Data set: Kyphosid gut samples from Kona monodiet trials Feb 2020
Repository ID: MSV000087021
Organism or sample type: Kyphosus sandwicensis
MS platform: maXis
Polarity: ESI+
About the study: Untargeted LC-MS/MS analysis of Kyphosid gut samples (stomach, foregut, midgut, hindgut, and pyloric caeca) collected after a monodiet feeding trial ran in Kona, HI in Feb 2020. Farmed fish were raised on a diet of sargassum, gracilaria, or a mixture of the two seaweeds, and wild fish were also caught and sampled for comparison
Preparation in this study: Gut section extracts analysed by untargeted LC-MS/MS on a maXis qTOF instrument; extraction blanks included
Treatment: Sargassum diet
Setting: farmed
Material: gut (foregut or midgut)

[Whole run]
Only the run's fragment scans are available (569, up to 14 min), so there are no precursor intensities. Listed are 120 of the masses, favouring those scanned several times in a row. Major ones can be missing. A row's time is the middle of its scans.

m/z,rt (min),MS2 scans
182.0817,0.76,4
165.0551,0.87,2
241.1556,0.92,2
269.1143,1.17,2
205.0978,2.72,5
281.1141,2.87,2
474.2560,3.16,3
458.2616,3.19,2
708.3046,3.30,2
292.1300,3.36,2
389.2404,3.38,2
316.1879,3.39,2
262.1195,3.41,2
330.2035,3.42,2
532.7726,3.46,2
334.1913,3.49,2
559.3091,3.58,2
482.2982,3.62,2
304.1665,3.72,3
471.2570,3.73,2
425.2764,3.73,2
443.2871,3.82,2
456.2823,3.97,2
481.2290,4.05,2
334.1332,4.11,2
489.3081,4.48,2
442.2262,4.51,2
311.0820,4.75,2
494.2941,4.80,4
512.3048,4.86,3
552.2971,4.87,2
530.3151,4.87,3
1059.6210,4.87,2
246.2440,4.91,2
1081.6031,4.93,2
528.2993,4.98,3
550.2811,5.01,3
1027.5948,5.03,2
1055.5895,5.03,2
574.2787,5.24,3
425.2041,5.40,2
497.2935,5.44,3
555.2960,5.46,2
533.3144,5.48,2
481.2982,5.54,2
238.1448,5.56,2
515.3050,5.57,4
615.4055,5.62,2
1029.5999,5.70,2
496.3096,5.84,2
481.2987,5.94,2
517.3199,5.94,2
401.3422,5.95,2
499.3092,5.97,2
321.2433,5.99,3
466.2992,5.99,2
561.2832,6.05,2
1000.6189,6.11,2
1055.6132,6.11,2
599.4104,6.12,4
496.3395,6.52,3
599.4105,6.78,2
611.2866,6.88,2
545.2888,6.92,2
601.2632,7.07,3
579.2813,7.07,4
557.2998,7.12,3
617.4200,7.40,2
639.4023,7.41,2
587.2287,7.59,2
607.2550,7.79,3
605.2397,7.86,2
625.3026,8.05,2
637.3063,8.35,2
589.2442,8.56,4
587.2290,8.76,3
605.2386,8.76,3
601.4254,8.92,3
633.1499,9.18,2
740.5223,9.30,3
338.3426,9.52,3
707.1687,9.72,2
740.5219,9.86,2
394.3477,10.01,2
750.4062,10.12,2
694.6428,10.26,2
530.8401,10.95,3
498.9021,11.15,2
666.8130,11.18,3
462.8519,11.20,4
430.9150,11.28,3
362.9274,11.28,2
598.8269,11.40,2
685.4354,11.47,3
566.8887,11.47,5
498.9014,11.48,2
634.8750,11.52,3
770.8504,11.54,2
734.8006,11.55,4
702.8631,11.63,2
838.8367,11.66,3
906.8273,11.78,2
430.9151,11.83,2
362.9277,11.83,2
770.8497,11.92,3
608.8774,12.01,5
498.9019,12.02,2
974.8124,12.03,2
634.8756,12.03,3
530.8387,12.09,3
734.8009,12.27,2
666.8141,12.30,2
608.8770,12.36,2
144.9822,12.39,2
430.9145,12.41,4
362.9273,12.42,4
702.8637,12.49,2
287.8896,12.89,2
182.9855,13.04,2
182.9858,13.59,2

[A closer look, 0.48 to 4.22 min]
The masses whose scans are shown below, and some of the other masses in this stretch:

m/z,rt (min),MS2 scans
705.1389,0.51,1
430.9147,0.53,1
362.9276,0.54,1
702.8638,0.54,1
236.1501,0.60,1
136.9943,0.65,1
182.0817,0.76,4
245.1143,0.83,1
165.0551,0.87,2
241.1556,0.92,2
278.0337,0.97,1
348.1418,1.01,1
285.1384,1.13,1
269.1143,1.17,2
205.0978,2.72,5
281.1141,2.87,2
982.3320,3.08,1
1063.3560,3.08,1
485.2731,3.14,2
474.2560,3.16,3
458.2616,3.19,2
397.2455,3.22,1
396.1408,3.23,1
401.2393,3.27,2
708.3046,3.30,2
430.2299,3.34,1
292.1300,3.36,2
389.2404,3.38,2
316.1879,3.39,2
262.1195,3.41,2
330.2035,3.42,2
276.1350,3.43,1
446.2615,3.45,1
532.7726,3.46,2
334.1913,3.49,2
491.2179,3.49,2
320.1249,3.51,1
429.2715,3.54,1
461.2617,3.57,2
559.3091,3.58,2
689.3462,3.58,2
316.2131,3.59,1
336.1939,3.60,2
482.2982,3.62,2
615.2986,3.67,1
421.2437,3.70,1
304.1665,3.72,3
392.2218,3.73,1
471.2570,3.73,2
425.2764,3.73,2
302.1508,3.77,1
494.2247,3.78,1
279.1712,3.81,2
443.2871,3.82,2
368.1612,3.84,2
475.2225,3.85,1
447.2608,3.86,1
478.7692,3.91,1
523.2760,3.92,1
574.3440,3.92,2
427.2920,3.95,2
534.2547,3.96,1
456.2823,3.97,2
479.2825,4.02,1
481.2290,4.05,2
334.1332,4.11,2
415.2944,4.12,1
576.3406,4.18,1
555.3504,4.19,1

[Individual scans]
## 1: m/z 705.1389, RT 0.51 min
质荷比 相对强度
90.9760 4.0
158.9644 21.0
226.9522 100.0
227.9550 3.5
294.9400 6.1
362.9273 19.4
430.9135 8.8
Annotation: Best ion formula, uncertain: C24H33O24+. Another ion of the same compound would help confirm this. Some main peaks are unassigned, so the spectrum may be mixed.

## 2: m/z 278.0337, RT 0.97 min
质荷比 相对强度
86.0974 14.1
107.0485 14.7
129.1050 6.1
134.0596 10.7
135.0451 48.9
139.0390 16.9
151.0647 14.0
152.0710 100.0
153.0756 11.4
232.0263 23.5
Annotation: C9H12NO7S+; most likely C9H11NO7S as [M+H]+. No structure assigned. Estimated probability 0.99. Likely class: Carboxylic acids and derivatives.
Candidates for C9H11NO7S [M+H]+, with the chance of each: DOPA sulfate, NC(Cc1ccc(O)c(OS(=O)(=O)O)c1)C(=O)O 0.50; other 0.50
Fragment ions: m/z 232.0263 C8H10NO5S+ loss of CH2O2; m/z 152.0710 C8H10NO2+ loss of CH2O5S; m/z 139.0390 C7H7O3+ loss of C2H5NO4S; m/z 135.0451 C8H7O2+ loss of CH5NO5S; m/z 134.0596 C8H8NO+ loss of CH4O6S; m/z 107.0485 C7H7O+ loss of C2H5NO6S

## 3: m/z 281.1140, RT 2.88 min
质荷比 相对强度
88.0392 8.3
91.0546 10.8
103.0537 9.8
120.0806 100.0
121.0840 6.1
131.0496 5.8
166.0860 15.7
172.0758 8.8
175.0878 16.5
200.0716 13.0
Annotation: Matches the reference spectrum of Asp-Phe. Formula C13H16N2O5, ion [M+H]+, structure NC(CC(=O)O)C(=O)NC(Cc1ccccc1)C(=O)O.
Fragment ions: m/z 200.0716 C12H10NO2+; m/z 175.0878 C10H11N2O+ loss of C3H6O4; m/z 172.0758 C11H10NO+ loss of C2H7NO4; m/z 166.0860 C9H12NO2+ (*NC(Cc1ccccc1)C(=O)O); m/z 131.0496 C9H7O+ loss of C4H10N2O4; m/z 120.0806 C8H10N+ phenylalanine immonium; m/z 103.0537 C8H7+ loss of C5H10N2O5; m/z 91.0546 C7H7+ benzyl/tropylium; m/z 88.0392 C3H6NO2+ loss of C10H11NO3

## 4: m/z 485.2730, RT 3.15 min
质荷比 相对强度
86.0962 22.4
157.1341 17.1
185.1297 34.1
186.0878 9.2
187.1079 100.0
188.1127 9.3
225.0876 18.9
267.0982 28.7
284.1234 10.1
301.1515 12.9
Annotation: C21H37N6O7+; most likely C21H36N6O7 as [M+H]+. No structure assigned. Estimated probability 0.99. Likely class: Polypeptides.
Candidates for C21H36N6O7 [M+H]+, with the chance of each: CCC(C)C(N)C(=O)NC(C)C(=O)NC(CC(N)=O)C(=O)N1CCCC1C(=O)NC(C)C(=O)O (in silico) 0.07; CC(C)CC(N)C(=O)NC(C)C(=O)NC(CC(N)=O)C(=O)N1CCCC1C(=O)NC(C)C(=O)O (in silico) 0.06; CCC(C)C(NC(=O)C(C)N)C(=O)NC(CC(N)=O)C(=O)N1CCCC1C(=O)NC(C)C(=O)O (in silico) 0.03; other 0.84
Fragment ions: m/z 301.1515 C12H21N4O5+ loss of C9H16N2O2; m/z 284.1234 C12H18N3O5+; m/z 267.0982 C12H15N2O5+; m/z 187.1079 C8H15N2O3+; m/z 186.0878 C7H12N3O3+; m/z 185.1297 C9H17N2O2+; m/z 157.1341 C8H17N2O+; m/z 86.0962 C5H12N+

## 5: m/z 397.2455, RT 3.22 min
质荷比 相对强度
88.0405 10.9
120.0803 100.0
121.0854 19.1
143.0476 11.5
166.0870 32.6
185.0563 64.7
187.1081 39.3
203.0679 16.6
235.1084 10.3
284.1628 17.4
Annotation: C19H33N4O5+; most likely C19H32N4O5 as [M+H]+. No structure assigned. A better scan would help confirm this. Estimated probability 0.79.
Candidates for C19H32N4O5 [M+H]+, with the chance of each: CCC(C)C(N)C(=O)N1CCCC1C(=O)N1CCCC1C(=O)NC(C)C(=O)O (in silico) 0.06; CC(C)CC(N)C(=O)N1CCCC1C(=O)N1CCCC1C(=O)NC(C)C(=O)O (in silico) 0.05; other 0.89
Fragment ions: m/z 235.1084 C12H15N2O3+ loss of C7H18N2O2; m/z 203.0679 C10H9N3O2+•; m/z 187.1081 C8H15N2O3+; m/z 185.0563 C7H9N2O4+; m/z 166.0870 C9H12NO2+; m/z 143.0476 C8H5N3+•; m/z 120.0803 C8H10N+; m/z 88.0405 C3H6NO2+

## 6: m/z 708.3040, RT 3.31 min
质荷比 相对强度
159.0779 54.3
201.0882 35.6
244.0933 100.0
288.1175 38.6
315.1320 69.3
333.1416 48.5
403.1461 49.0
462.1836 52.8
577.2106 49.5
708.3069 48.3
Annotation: No annotation.

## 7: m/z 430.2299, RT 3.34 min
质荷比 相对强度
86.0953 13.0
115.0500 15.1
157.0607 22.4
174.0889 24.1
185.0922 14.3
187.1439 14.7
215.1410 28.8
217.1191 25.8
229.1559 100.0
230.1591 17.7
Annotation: C18H32N5O7+; most likely C18H31N5O7 as [M+H]+. No structure assigned. Estimated probability 0.94.
Fragment ions: m/z 229.1559 C11H21N2O3+; m/z 217.1191 C9H17N2O4+; m/z 215.1410 C13H17N3+•; m/z 187.1439 C9H19N2O2+; m/z 185.0922 C8H13N2O3+; m/z 157.0607 C6H9N2O3+; m/z 115.0500 C4H7N2O2+

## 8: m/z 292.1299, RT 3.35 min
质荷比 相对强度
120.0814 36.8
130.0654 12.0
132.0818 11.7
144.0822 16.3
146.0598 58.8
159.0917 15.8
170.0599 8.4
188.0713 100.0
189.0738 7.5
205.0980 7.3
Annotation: Composition C14H18N3O4+; not identified further. Estimated probability 0.99. Likely class: Carboxylic acids and derivatives.
Fragment ions: m/z 205.0980 C11H13N2O2+ loss of C3H5NO2; m/z 188.0713 C11H10NO2+ loss of C3H8N2O2; m/z 170.0599 C11H8NO+ loss of C3H10N2O3; m/z 159.0917 C10H11N2+ loss of C4H7NO4; m/z 146.0598 C9H8NO+ loss of C5H10N2O3; m/z 132.0818 C9H10N+ loss of C5H8N2O4; m/z 130.0654 C9H8N+ loss of C5H10N2O4; m/z 120.0814 C8H10N+ loss of C6H8N2O4

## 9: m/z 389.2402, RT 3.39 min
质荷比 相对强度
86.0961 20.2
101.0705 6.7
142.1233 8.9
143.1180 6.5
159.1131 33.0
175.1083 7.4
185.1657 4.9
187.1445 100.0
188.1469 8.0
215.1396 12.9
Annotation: C17H33N4O6+; most likely C17H32N4O6 as [M+H]+. No structure assigned. Estimated probability 0.99.
Fragment ions: m/z 215.1396 C10H19N2O3+ loss of C7H14N2O3; m/z 187.1445 C9H19N2O2+; m/z 185.1657 C10H21N2O+; m/z 175.1083 C7H15N2O3+; m/z 159.1131 C7H15N2O2+; m/z 143.1180 C7H15N2O+; m/z 142.1233 C8H16NO+; m/z 101.0705 C4H9N2O+; m/z 86.0961 C5H12N+

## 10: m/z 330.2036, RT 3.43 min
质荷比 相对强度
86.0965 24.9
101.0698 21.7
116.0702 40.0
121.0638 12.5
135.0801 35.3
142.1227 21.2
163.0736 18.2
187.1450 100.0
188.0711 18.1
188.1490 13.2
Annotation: C15H28N3O5+; most likely C15H27N3O5 as [M+H]+. No structure assigned. Estimated probability 0.95. Likely class: Carboxylic acids and derivatives.
Candidates for C15H27N3O5 [M+H]+, with the chance of each: Thr-Ile-Pro, CCC(C)C(NC(=O)C(N)C(C)O)C(=O)N1CCCC1C(=O)O 0.11; Thr-Leu-Pro, CC(C)CC(NC(=O)C(N)C(C)O)C(=O)N1CCCC1C(=O)O 0.05; other 0.84
Fragment ions: m/z 187.1450 C9H19N2O2+ loss of C6H9NO3; m/z 163.0736 C8H9N3O+•; m/z 142.1227 C8H16NO+ loss of C7H12N2O4; m/z 135.0801 C9H11O+ loss of C6H17N3O4; m/z 116.0702 C5H10NO2+; m/z 86.0965 C5H12N+

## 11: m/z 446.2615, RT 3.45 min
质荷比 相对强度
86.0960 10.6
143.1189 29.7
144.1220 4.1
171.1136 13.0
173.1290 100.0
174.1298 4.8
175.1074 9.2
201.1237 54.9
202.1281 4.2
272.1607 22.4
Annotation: C19H36N5O7+; most likely C19H35N5O7 as [M+H]+. No structure assigned. Estimated probability 0.91.
Fragment ions: m/z 272.1607 C12H22N3O4+ loss of C7H14N2O3; m/z 201.1237 C9H17N2O3+; m/z 175.1074 C7H15N2O3+; m/z 173.1290 C8H17N2O2+; m/z 171.1136 C8H15N2O2+; m/z 143.1189 C7H15N2O+; m/z 86.0960 C5H12N+

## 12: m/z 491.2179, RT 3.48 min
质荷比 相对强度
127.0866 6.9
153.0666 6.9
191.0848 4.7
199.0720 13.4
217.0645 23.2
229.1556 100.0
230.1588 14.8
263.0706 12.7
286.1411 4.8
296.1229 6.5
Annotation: C20H35N4O8S+; most likely C20H34N4O8S as [M+H]+. No structure assigned. Estimated probability 0.98.
Candidates for C20H34N4O8S [M+H]+, with the chance of each: CC(C)CC(NC(=O)C1CCCN1C(=O)C(CC(=O)O)NC(=O)C(N)CCS(C)=O)C(=O)O (in silico) 0.11; CCC(C)C(NC(=O)C1CCCN1C(=O)C(CC(=O)O)NC(=O)C(N)CCS(C)=O)C(=O)O (in silico) 0.06; other 0.83
Fragment ions: m/z 229.1556 C11H21N2O3+; m/z 199.0720 C8H11N2O4+; m/z 153.0666 C7H9N2O2+; m/z 127.0866 C6H11N2O+

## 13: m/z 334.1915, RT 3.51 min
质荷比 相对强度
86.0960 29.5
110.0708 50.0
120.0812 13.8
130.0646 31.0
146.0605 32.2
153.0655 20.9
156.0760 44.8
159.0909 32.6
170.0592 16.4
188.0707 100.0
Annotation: Small ions: 130.0646 C9H8N+, 120.0812 C8H10N+, 110.0708 C5H8N3+, 86.0960 C5H12N+. Possible markers: 130.0646 (indole methylene), 110.0708 (histidine immonium), 86.0960 (leucine or isoleucine immonium).

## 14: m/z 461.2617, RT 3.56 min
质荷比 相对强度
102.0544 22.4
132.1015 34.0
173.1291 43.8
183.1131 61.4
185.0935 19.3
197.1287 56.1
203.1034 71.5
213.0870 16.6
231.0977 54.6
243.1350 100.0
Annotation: C20H37N4O8+; most likely C20H36N4O8 as [M+H]+. No structure assigned. Estimated probability 0.99.
Candidates for C20H36N4O8 [M+H]+, with the chance of each: CC(C)CC(NC(=O)C(CCC(=O)O)NC(=O)C(NC(=O)C(N)C(C)C)C(C)O)C(=O)O (in silico) 0.09; CCC(C)C(NC(=O)C(CCC(=O)O)NC(=O)C(NC(=O)C(N)C(C)C)C(C)O)C(=O)O (in silico) 0.06; other 0.85
Fragment ions: m/z 243.1350 C11H19N2O4+; m/z 231.0977 C9H15N2O5+; m/z 213.0870 C9H13N2O4+; m/z 203.1034 C8H15N2O4+; m/z 197.1287 C10H17N2O2+; m/z 185.0935 C8H13N2O3+; m/z 183.1131 C9H15N2O2+; m/z 173.1291 C8H17N2O2+; m/z 132.1015 C6H14NO2+; m/z 102.0544 C4H8NO2+

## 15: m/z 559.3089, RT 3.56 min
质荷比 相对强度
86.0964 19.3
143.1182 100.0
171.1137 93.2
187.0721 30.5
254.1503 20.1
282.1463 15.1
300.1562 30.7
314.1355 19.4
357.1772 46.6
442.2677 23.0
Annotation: C24H43N6O9+; most likely C24H42N6O9 as [M+H]+. No structure assigned. Estimated probability 0.91.
Fragment ions: m/z 442.2677 C20H36N5O6+ loss of C4H7NO3; m/z 357.1772 C15H25N4O6+; m/z 314.1355 C13H20N3O6+; m/z 300.1562 C13H22N3O5+; m/z 254.1503 C12H20N3O3+; m/z 171.1137 C8H15N2O2+; m/z 143.1182 C7H15N2O+; m/z 86.0964 C5H12N+

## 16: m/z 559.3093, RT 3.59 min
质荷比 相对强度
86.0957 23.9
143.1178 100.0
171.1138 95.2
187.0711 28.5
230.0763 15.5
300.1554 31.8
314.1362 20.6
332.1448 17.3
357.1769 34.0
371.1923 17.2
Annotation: C24H43N6O9+; most likely C24H42N6O9 as [M+H]+. No structure assigned. Estimated probability 0.89.
Fragment ions: m/z 371.1923 C16H27N4O6+ loss of C8H16N2O3; m/z 357.1769 C15H25N4O6+; m/z 332.1448 C13H22N3O7+; m/z 300.1554 C13H22N3O5+; m/z 230.0763 C8H12N3O5+; m/z 187.0711 C7H11N2O4+; m/z 171.1138 C8H15N2O2+; m/z 143.1178 C7H15N2O+; m/z 86.0957 C5H12N+

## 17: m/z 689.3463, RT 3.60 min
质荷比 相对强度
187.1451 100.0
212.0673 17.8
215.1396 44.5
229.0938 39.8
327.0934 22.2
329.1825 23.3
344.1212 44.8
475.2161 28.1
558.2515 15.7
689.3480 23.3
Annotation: C28H49N8O12+; most likely C28H48N8O12 as [M+H]+. No structure assigned. Estimated probability 0.77.
Fragment ions: m/z 689.3480 C28H49N8O12+ precursor; m/z 215.1396 C10H19N2O3+; m/z 187.1451 C9H19N2O2+

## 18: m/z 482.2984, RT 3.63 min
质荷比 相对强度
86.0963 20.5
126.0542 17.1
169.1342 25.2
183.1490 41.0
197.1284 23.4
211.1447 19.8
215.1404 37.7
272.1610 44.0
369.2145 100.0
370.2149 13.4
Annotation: Small ions: 169.1342 C9H17N2O+, 86.0963 C5H12N+. Possible markers: 86.0963 (leucine or isoleucine immonium).

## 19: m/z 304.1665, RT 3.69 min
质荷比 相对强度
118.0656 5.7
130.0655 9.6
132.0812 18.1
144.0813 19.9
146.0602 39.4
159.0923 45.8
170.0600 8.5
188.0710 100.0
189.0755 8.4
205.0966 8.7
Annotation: [M+H]+ of C16H21N3O3; a weak lead is Val-trp, CC(C)C(N)C(=O)NC(Cc1c[nH]c2ccccc12)C(=O)O or something close to it. Estimated probability 0.62.
Fragment ions: m/z 205.0966 C11H13N2O2+ loss of C5H9NO; m/z 188.0710 C11H10NO2+ loss of C5H12N2O; m/z 170.0600 C11H8NO+ loss of C5H14N2O2; m/z 159.0923 C10H11N2+ loss of C6H11NO3; m/z 146.0602 C9H8NO+ loss of C7H14N2O2; m/z 144.0813 C10H10N+ loss of C6H12N2O3; m/z 132.0812 C9H10N+ loss of C7H12N2O3; m/z 130.0655 C9H8N+ loss of C7H14N2O3; m/z 118.0656 C8H8N+ loss of C8H14N2O3

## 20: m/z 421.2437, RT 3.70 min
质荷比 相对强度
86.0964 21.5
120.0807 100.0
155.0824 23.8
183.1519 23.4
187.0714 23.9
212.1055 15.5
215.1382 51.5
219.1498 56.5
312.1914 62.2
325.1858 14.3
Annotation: Small ions: 120.0807 C8H10N+, 86.0964 C5H12N+. Possible markers: 120.0807 (phenylalanine immonium), 86.0964 (leucine or isoleucine immonium).

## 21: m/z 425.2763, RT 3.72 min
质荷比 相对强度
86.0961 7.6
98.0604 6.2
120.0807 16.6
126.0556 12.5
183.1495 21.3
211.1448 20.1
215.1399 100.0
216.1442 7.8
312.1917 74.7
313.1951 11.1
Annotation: C21H37N4O5+; most likely C21H36N4O5 as [M+H]+. No structure assigned. Estimated probability 0.98. Likely class: Polypeptides.
Candidates for C21H36N4O5 [M+H]+, with the chance of each: CCC(C)C(N)C(=O)N1CCCC1C(=O)N1CCCC1C(=O)NC(C(=O)O)C(C)C (in silico) 0.12; CC(C)CC(N)C(=O)N1CCCC1C(=O)N1CCCC1C(=O)NC(C(=O)O)C(C)C (in silico) 0.08; other 0.80
Fragment ions: m/z 312.1917 C15H26N3O4+ loss of C6H11NO; m/z 215.1399 C10H19N2O3+; m/z 211.1448 C11H19N2O2+; m/z 183.1495 C10H19N2O+; m/z 126.0556 C6H8NO2+; m/z 120.0807 C8H10N+; m/z 98.0604 C5H8NO+; m/z 86.0961 C5H12N+

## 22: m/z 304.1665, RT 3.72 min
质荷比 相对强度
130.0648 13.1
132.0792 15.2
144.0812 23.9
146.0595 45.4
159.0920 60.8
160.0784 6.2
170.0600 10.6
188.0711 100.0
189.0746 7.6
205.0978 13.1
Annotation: [M+H]+ of C16H21N3O3; a weak lead is Val-trp, CC(C)C(N)C(=O)NC(Cc1c[nH]c2ccccc12)C(=O)O or something close to it. Estimated probability 0.63. Likely class: Carboxylic acids and derivatives.
Fragment ions: m/z 205.0978 C11H13N2O2+ loss of C5H9NO; m/z 188.0711 C11H10NO2+ loss of C5H12N2O; m/z 170.0600 C11H8NO+ loss of C5H14N2O2; m/z 159.0920 C10H11N2+ loss of C6H11NO3; m/z 146.0595 C9H8NO+ loss of C7H14N2O2; m/z 144.0812 C10H10N+ loss of C6H12N2O3; m/z 130.0648 C9H8N+ loss of C7H14N2O3

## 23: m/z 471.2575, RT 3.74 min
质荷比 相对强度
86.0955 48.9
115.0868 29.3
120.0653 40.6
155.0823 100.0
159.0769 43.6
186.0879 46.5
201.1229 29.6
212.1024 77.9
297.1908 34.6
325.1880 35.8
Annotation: Best ion formula, uncertain: C20H35N6O7+. The call may need more than this one scan. Estimated probability 0.66.
Candidates for C20H34N6O7 [M+H]+, with the chance of each: CC(C)CC(NC(=O)C(CCC(N)=O)NC(=O)C1CCCN1C(=O)C(N)CC(N)=O)C(=O)O (in silico) 0.08; CCC(C)C(NC(=O)C(CCC(N)=O)NC(=O)C1CCCN1C(=O)C(N)CC(N)=O)C(=O)O (in silico) 0.04; other 0.88
Fragment ions: m/z 325.1880 C15H25N4O4+ loss of C5H10N2O3; m/z 212.1024 C9H14N3O3+; m/z 201.1229 C9H17N2O3+; m/z 186.0879 C7H12N3O3+; m/z 159.0769 C6H11N2O3+; m/z 155.0823 C7H11N2O2+; m/z 120.0653 C4H10NO3+; m/z 115.0868 C5H11N2O+; m/z 86.0955 C5H12N+

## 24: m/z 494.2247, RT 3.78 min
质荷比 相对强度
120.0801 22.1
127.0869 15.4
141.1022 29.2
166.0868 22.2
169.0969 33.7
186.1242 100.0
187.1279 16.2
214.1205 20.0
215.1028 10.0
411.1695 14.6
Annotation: Best ion formula, uncertain: C22H32N5O8+. Estimated probability 0.58.
Candidates for C22H31N5O8 [M+H]+, with the chance of each: CC(C)C(NC(=O)C(N)CC(N)=O)C(=O)NC(CC(=O)O)C(=O)NC(Cc1ccccc1)C(=O)O (in silico) 0.10; other 0.90
Fragment ions: m/z 411.1695 C21H23N4O5+; m/z 215.1028 C9H15N2O4+; m/z 186.1242 C8H16N3O2+; m/z 169.0969 C8H13N2O2+; m/z 166.0868 C9H12NO2+; m/z 141.1022 C7H13N2O+; m/z 127.0869 C6H11N2O+; m/z 120.0801 C8H10N+

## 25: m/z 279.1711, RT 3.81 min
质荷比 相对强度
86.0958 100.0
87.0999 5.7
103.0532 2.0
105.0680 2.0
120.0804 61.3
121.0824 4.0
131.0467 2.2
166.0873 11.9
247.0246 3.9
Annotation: [M+H]+ of C15H22N2O3; a weak lead is H-Leu-Phe-OH, CC(C)CC(N)C(=O)NC(Cc1ccccc1)C(=O)O or something close to it. Estimated probability 0.53. Likely class: Carboxylic acids and derivatives.
Fragment ions: m/z 166.0873 C9H12NO2+ loss of C6H11NO; m/z 120.0804 C8H10N+ loss of C7H13NO3; m/z 86.0958 C5H12N+ loss of C10H11NO3

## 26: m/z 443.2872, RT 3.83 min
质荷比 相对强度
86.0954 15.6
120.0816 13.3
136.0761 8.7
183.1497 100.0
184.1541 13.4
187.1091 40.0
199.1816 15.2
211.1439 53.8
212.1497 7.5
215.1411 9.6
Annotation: C21H39N4O6+; most likely C21H38N4O6 as [M+H]+. No structure assigned. A better scan would help confirm this. Estimated probability 0.83.
Fragment ions: m/z 211.1439 C11H19N2O2+; m/z 199.1816 C11H23N2O+; m/z 187.1091 C8H15N2O3+; m/z 183.1497 C10H19N2O+; m/z 136.0761 C8H10NO+; m/z 120.0816 C8H10N+; m/z 86.0954 C5H12N+

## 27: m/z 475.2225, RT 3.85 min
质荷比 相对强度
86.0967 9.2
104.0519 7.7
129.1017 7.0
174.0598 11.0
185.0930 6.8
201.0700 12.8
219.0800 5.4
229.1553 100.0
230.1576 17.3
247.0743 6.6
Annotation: C20H35N4O7S+; most likely C20H34N4O7S as [M+H]+. No structure assigned. Estimated probability 0.77.
Candidates for C20H34N4O7S [M+H]+, with the chance of each: CCC(C)C(NC(=O)C1CCCN1C(=O)C(CC(=O)O)NC(=O)C(N)CCSC)C(=O)O (in silico) 0.04; CSCCC(N)C(=O)NC(CC(=O)O)C(=O)N1CCCC1C(=O)NC(CC(C)C)C(=O)O (in silico) 0.03; CCC(C)C(NC(=O)C1CCCN1C(=O)C(CCSC)NC(=O)C(N)CC(=O)O)C(=O)O (in silico) 0.03; other 0.90
Fragment ions: m/z 229.1553 C11H21N2O3+; m/z 185.0930 C8H13N2O3+; m/z 129.1017 C6H13N2O+; m/z 104.0519 C4H10NS+; m/z 86.0967 C5H12N+

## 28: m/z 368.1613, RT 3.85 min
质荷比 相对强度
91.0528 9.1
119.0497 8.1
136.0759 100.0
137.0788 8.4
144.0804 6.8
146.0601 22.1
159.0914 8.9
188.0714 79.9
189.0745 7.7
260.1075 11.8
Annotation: [M+H]+ of C20H21N3O4; probably YW dipeptide, NC(Cc1ccc(O)cc1)C(=O)NC(Cc1c[nH]c2ccccc12)C(=O)O or a near isomer. Estimated probability 0.74. Likely class: Carboxylic acids and derivatives.
Fragment ions: m/z 260.1075 C18H14NO+ loss of C2H8N2O3; m/z 188.0714 C11H10NO2+ loss of C9H12N2O2; m/z 159.0914 C10H11N2+; m/z 146.0601 C9H8NO+; m/z 144.0804 C10H10N+; m/z 136.0759 C8H10NO+; m/z 119.0497 C8H7O+

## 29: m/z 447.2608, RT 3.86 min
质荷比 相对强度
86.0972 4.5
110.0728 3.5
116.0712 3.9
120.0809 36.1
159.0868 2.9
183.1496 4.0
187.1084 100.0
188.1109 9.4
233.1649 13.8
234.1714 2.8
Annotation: C23H35N4O5+; most likely C23H34N4O5 as [M+H]+. No structure assigned. Estimated probability 0.98. Likely class: Polypeptides.
Candidates for C23H34N4O5 [M+H]+, with the chance of each: CCC(C)C(NC(=O)C(N)Cc1ccccc1)C(=O)N1CCCC1C(=O)NC(C)C(=O)O (in silico) 0.07; CC(C)CC(NC(=O)C(N)Cc1ccccc1)C(=O)N1CCCC1C(=O)NC(C)C(=O)O (in silico) 0.04; other 0.89
Fragment ions: m/z 233.1649 C14H21N2O+; m/z 187.1084 C8H15N2O3+; m/z 120.0809 C8H10N+; m/z 86.0972 C5H12N+

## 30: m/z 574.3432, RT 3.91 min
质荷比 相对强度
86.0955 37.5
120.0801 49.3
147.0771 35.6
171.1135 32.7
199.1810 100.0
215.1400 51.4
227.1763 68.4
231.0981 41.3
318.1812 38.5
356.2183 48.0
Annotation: C26H48N5O9+; most likely C26H47N5O9 as [M+H]+. No structure assigned. Estimated probability 0.96.
Fragment ions: m/z 356.2183 C17H30N3O5+; m/z 318.1812 C19H26O4+•; m/z 231.0981 C9H15N2O5+; m/z 227.1763 C12H23N2O2+; m/z 215.1400 C10H19N2O3+; m/z 199.1810 C11H23N2O+; m/z 171.1135 C8H15N2O2+; m/z 147.0771 C5H11N2O3+; m/z 120.0801 C8H10N+; m/z 86.0955 C5H12N+

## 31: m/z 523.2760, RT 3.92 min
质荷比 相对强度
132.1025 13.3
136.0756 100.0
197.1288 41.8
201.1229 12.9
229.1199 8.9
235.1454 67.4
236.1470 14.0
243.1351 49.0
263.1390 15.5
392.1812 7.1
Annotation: C25H39N4O8+; most likely C25H38N4O8 as [M+H]+. No structure assigned. Estimated probability 0.99.
Fragment ions: m/z 392.1812 C19H26N3O6+ loss of C6H13NO2; m/z 263.1390 C14H19N2O3+; m/z 243.1351 C11H19N2O4+; m/z 235.1454 C13H19N2O2+; m/z 229.1199 C10H17N2O4+; m/z 201.1229 C9H17N2O3+; m/z 197.1288 C10H17N2O2+; m/z 136.0756 C8H10NO+; m/z 132.1025 C6H14NO2+

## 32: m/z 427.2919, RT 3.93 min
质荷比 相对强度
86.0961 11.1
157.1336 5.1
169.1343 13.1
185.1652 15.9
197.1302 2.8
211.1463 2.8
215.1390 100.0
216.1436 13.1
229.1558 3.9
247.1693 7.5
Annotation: C21H39N4O5+; most likely C21H38N4O5 as [M+H]+. No structure assigned. Estimated probability 0.97. Likely class: Polypeptides.
Fragment ions: m/z 247.1693 C16H23O2+ loss of C5H16N4O3; m/z 215.1390 C10H19N2O3+; m/z 185.1652 C10H21N2O+; m/z 169.1343 C9H17N2O+; m/z 157.1336 C8H17N2O+; m/z 86.0961 C5H12N+

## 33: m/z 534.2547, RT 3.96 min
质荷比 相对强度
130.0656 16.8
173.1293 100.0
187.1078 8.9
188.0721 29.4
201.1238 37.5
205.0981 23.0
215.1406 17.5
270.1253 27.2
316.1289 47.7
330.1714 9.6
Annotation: C25H36N5O8+; most likely C25H35N5O8 as [M+H]+. No structure assigned. Estimated probability 0.99.
Fragment ions: m/z 330.1714 C19H24NO4+; m/z 316.1289 C16H18N3O4+; m/z 215.1406 C10H19N2O3+; m/z 205.0981 C11H13N2O2+; m/z 201.1238 C9H17N2O3+; m/z 188.0721 C11H10NO2+; m/z 187.1078 C8H15N2O3+; m/z 173.1293 C8H17N2O2+; m/z 130.0656 C9H8N+

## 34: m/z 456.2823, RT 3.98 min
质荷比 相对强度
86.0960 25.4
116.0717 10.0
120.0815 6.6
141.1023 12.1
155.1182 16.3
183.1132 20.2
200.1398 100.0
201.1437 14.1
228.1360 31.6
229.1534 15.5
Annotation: C21H38N5O6+; most likely C21H37N5O6 as [M+H]+. No structure assigned. Estimated probability 0.99.
Candidates for C21H37N5O6 [M+H]+, with the chance of each: CC(C)CC(NC(=O)C(N)CC(N)=O)C(=O)NC(CC(C)C)C(=O)N1CCCC1C(=O)O (in silico) 0.05; CCC(C)C(NC(=O)C(N)CC(N)=O)C(=O)NC(CC(C)C)C(=O)N1CCCC1C(=O)O (in silico) 0.04; CCC(C)C(NC(=O)C(CC(C)C)NC(=O)C(N)CC(N)=O)C(=O)N1CCCC1C(=O)O (in silico) 0.03; other 0.88
Fragment ions: m/z 200.1398 C9H18N3O2+; m/z 183.1132 C9H15N2O2+; m/z 155.1182 C8H15N2O+; m/z 141.1023 C7H13N2O+; m/z 120.0815 C8H10N+; m/z 116.0717 C5H10NO2+; m/z 86.0960 C5H12N+

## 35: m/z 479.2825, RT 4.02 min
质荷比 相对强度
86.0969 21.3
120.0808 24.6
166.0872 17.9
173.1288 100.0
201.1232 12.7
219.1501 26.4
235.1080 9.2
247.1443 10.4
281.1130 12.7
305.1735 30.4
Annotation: Small ions: 120.0808 C8H10N+, 86.0969 C5H12N+. Possible markers: 120.0808 (phenylalanine immonium), 86.0969 (leucine or isoleucine immonium).

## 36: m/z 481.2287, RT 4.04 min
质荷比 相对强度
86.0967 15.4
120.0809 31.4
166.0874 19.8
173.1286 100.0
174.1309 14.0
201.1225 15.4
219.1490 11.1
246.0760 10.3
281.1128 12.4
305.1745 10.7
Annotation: C22H33N4O8+; most likely C22H32N4O8 as [M+H]+. No structure assigned. Estimated probability 0.96. Likely class: Polypeptides.
Candidates for C22H32N4O8 [M+H]+, with the chance of each: CC(C)CC(NC(=O)C(N)CO)C(=O)NC(CC(=O)O)C(=O)NC(Cc1ccccc1)C(=O)O (in silico) 0.15; CCC(C)C(NC(=O)C(N)CO)C(=O)NC(CC(=O)O)C(=O)NC(Cc1ccccc1)C(=O)O (in silico) 0.05; other 0.80
Fragment ions: m/z 281.1128 C13H17N2O5+; m/z 246.0760 C13H12NO4+; m/z 219.1490 C13H19N2O+; m/z 201.1225 C9H17N2O3+; m/z 173.1286 C8H17N2O2+; m/z 166.0874 C9H12NO2+; m/z 120.0809 C8H10N+; m/z 86.0967 C5H12N+

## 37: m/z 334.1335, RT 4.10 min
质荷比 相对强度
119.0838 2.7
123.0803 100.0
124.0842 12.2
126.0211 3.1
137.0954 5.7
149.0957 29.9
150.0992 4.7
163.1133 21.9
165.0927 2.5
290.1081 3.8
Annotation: Best ion formula, uncertain: C14H24NO6S+. Another ion of the same compound would help confirm this. Estimated probability 0.76.
Fragment ions: m/z 149.0957 C10H13O+ loss of C4H11NO5S; m/z 137.0954 C9H13O+ loss of C5H11NO5S; m/z 123.0803 C8H11O+

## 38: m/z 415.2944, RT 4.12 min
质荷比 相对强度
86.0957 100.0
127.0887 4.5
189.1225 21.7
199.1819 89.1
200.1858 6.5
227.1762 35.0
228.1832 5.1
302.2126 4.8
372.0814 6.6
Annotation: C20H39N4O5+; most likely C20H38N4O5 as [M+H]+. No structure assigned. Estimated probability 0.97. Likely class: Polypeptides.
Fragment ions: m/z 302.2126 C19H28NO2+; m/z 227.1762 C12H23N2O2+ loss of C8H16N2O3; m/z 199.1819 C11H23N2O+; m/z 189.1225 C8H17N2O3+; m/z 86.0957 C5H12N+

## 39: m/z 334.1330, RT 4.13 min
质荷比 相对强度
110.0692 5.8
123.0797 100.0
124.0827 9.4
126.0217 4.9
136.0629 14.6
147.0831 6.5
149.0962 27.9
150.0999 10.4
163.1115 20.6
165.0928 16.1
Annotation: Best ion formula, uncertain: C14H24NO6S+. Another ion of the same compound would help confirm this. Estimated probability 0.79.
Fragment ions: m/z 163.1115 C11H15O+ loss of C3H9NO5S; m/z 149.0962 C10H13O+ loss of C4H11NO5S; m/z 147.0831 C7H15OS+ loss of C7H9NO5; m/z 126.0217 C2H8NO3S+; m/z 123.0797 C8H11O+

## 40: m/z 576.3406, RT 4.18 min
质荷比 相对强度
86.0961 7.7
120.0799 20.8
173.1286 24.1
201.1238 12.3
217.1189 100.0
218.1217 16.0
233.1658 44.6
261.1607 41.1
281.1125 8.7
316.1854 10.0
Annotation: C29H46N5O7+; most likely C29H45N5O7 as [M+H]+. No structure assigned. Estimated probability 0.97. Likely class: Polypeptides.
Candidates for C29H45N5O7 [M+H]+, with the chance of each: CCC(C)C(NC(=O)C(N)Cc1ccccc1)C(=O)NC(C(=O)N1CCCC1C(=O)NC(C(=O)O)C(C)O)C(C)C (in silico) 0.09; CC(C)CC(NC(=O)C(N)Cc1ccccc1)C(=O)NC(C(=O)N1CCCC1C(=O)NC(C(=O)O)C(C)O)C(C)C (in silico) 0.03; other 0.88
Fragment ions: m/z 316.1854 C14H26N3O5+; m/z 281.1125 C13H17N2O5+; m/z 261.1607 C15H21N2O2+; m/z 233.1658 C14H21N2O+; m/z 217.1189 C9H17N2O4+; m/z 201.1238 C9H17N2O3+; m/z 173.1286 C8H17N2O2+; m/z 120.0799 C8H10N+; m/z 86.0961 C5H12N+

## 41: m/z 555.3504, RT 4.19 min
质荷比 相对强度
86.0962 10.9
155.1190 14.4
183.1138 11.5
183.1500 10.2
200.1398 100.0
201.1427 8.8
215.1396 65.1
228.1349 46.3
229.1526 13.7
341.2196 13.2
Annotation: Best ion formula, uncertain: C26H47N6O7+. Another ion of the same compound would help confirm this. Estimated probability 0.53.
Fragment ions: m/z 341.2196 C16H29N4O4+; m/z 228.1349 C10H18N3O3+; m/z 215.1396 C10H19N2O3+; m/z 200.1398 C9H18N3O2+; m/z 183.1500 C10H19N2O+; m/z 183.1138 C9H15N2O2+; m/z 155.1190 C8H15N2O+; m/z 86.0962 C5H12N+

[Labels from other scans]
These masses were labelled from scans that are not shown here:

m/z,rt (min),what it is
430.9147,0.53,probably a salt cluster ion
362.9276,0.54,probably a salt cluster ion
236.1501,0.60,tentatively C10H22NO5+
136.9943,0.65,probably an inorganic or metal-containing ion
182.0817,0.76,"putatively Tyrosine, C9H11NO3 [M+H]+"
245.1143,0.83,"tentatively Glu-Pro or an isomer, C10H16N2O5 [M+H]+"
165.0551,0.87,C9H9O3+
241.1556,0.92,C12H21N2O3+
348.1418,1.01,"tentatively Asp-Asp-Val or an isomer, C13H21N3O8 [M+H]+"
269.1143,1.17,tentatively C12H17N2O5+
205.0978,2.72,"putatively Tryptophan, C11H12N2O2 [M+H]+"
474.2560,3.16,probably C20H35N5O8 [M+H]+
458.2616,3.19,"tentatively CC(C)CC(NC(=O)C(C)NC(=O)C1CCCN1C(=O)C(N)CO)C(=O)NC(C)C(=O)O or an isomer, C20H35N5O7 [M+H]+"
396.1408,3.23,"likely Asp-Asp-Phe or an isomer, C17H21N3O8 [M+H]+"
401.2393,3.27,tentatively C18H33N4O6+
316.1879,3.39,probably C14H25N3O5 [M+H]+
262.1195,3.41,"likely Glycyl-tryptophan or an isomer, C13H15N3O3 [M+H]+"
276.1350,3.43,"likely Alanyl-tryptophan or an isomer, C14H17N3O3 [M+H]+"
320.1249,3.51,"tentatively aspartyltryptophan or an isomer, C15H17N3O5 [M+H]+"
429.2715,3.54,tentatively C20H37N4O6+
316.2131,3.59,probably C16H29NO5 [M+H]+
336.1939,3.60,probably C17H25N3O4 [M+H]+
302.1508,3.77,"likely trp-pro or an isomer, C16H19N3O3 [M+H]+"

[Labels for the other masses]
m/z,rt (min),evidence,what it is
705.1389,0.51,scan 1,tentatively C24H33O24+ (the spectrum may be mixed)
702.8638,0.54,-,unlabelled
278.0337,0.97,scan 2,probably C9H11NO7S [M+H]+
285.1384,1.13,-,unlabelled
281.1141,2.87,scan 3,"putatively Asp-Phe, C13H16N2O5 [M+H]+"
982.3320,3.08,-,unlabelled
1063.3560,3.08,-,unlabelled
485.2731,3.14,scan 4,probably C21H36N6O7 [M+H]+
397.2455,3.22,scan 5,probably C19H32N4O5 [M+H]+
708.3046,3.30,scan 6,unlabelled
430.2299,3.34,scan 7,probably C18H31N5O7 [M+H]+
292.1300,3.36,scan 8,C14H18N3O4+
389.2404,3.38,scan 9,probably C17H32N4O6 [M+H]+
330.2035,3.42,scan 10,probably C15H27N3O5 [M+H]+
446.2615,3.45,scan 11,probably C19H35N5O7 [M+H]+
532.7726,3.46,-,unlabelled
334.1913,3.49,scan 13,unlabelled
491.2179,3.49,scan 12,probably C20H34N4O8S [M+H]+
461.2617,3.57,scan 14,probably C20H36N4O8 [M+H]+
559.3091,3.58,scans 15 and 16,probably C24H42N6O9 [M+H]+
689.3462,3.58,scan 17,probably C28H48N8O12 [M+H]+
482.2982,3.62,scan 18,unlabelled
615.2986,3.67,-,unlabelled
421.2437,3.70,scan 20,unlabelled
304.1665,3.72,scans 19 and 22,"tentatively Val-trp or an isomer, C16H21N3O3 [M+H]+"
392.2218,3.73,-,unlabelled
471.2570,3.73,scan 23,tentatively C20H35N6O7+
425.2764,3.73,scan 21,probably C21H36N4O5 [M+H]+
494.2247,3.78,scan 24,tentatively C22H32N5O8+
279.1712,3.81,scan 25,"tentatively H-Leu-Phe-OH or an isomer, C15H22N2O3 [M+H]+"
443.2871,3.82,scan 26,probably C21H38N4O6 [M+H]+
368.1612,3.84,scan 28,"likely YW dipeptide or an isomer, C20H21N3O4 [M+H]+"
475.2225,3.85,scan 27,probably C20H34N4O7S [M+H]+
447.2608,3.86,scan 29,probably C23H34N4O5 [M+H]+
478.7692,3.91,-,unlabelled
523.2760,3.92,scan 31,probably C25H38N4O8 [M+H]+
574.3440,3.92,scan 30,probably C26H47N5O9 [M+H]+
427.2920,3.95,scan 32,probably C21H38N4O5 [M+H]+
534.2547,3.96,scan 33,probably C25H35N5O8 [M+H]+
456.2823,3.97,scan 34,probably C21H37N5O6 [M+H]+
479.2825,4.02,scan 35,unlabelled
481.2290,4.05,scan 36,probably C22H32N4O8 [M+H]+
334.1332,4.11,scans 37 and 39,tentatively C14H24NO6S+
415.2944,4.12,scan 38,probably C20H38N4O5 [M+H]+
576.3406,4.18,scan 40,probably C29H45N5O7 [M+H]+
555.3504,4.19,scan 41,tentatively C26H47N6O7+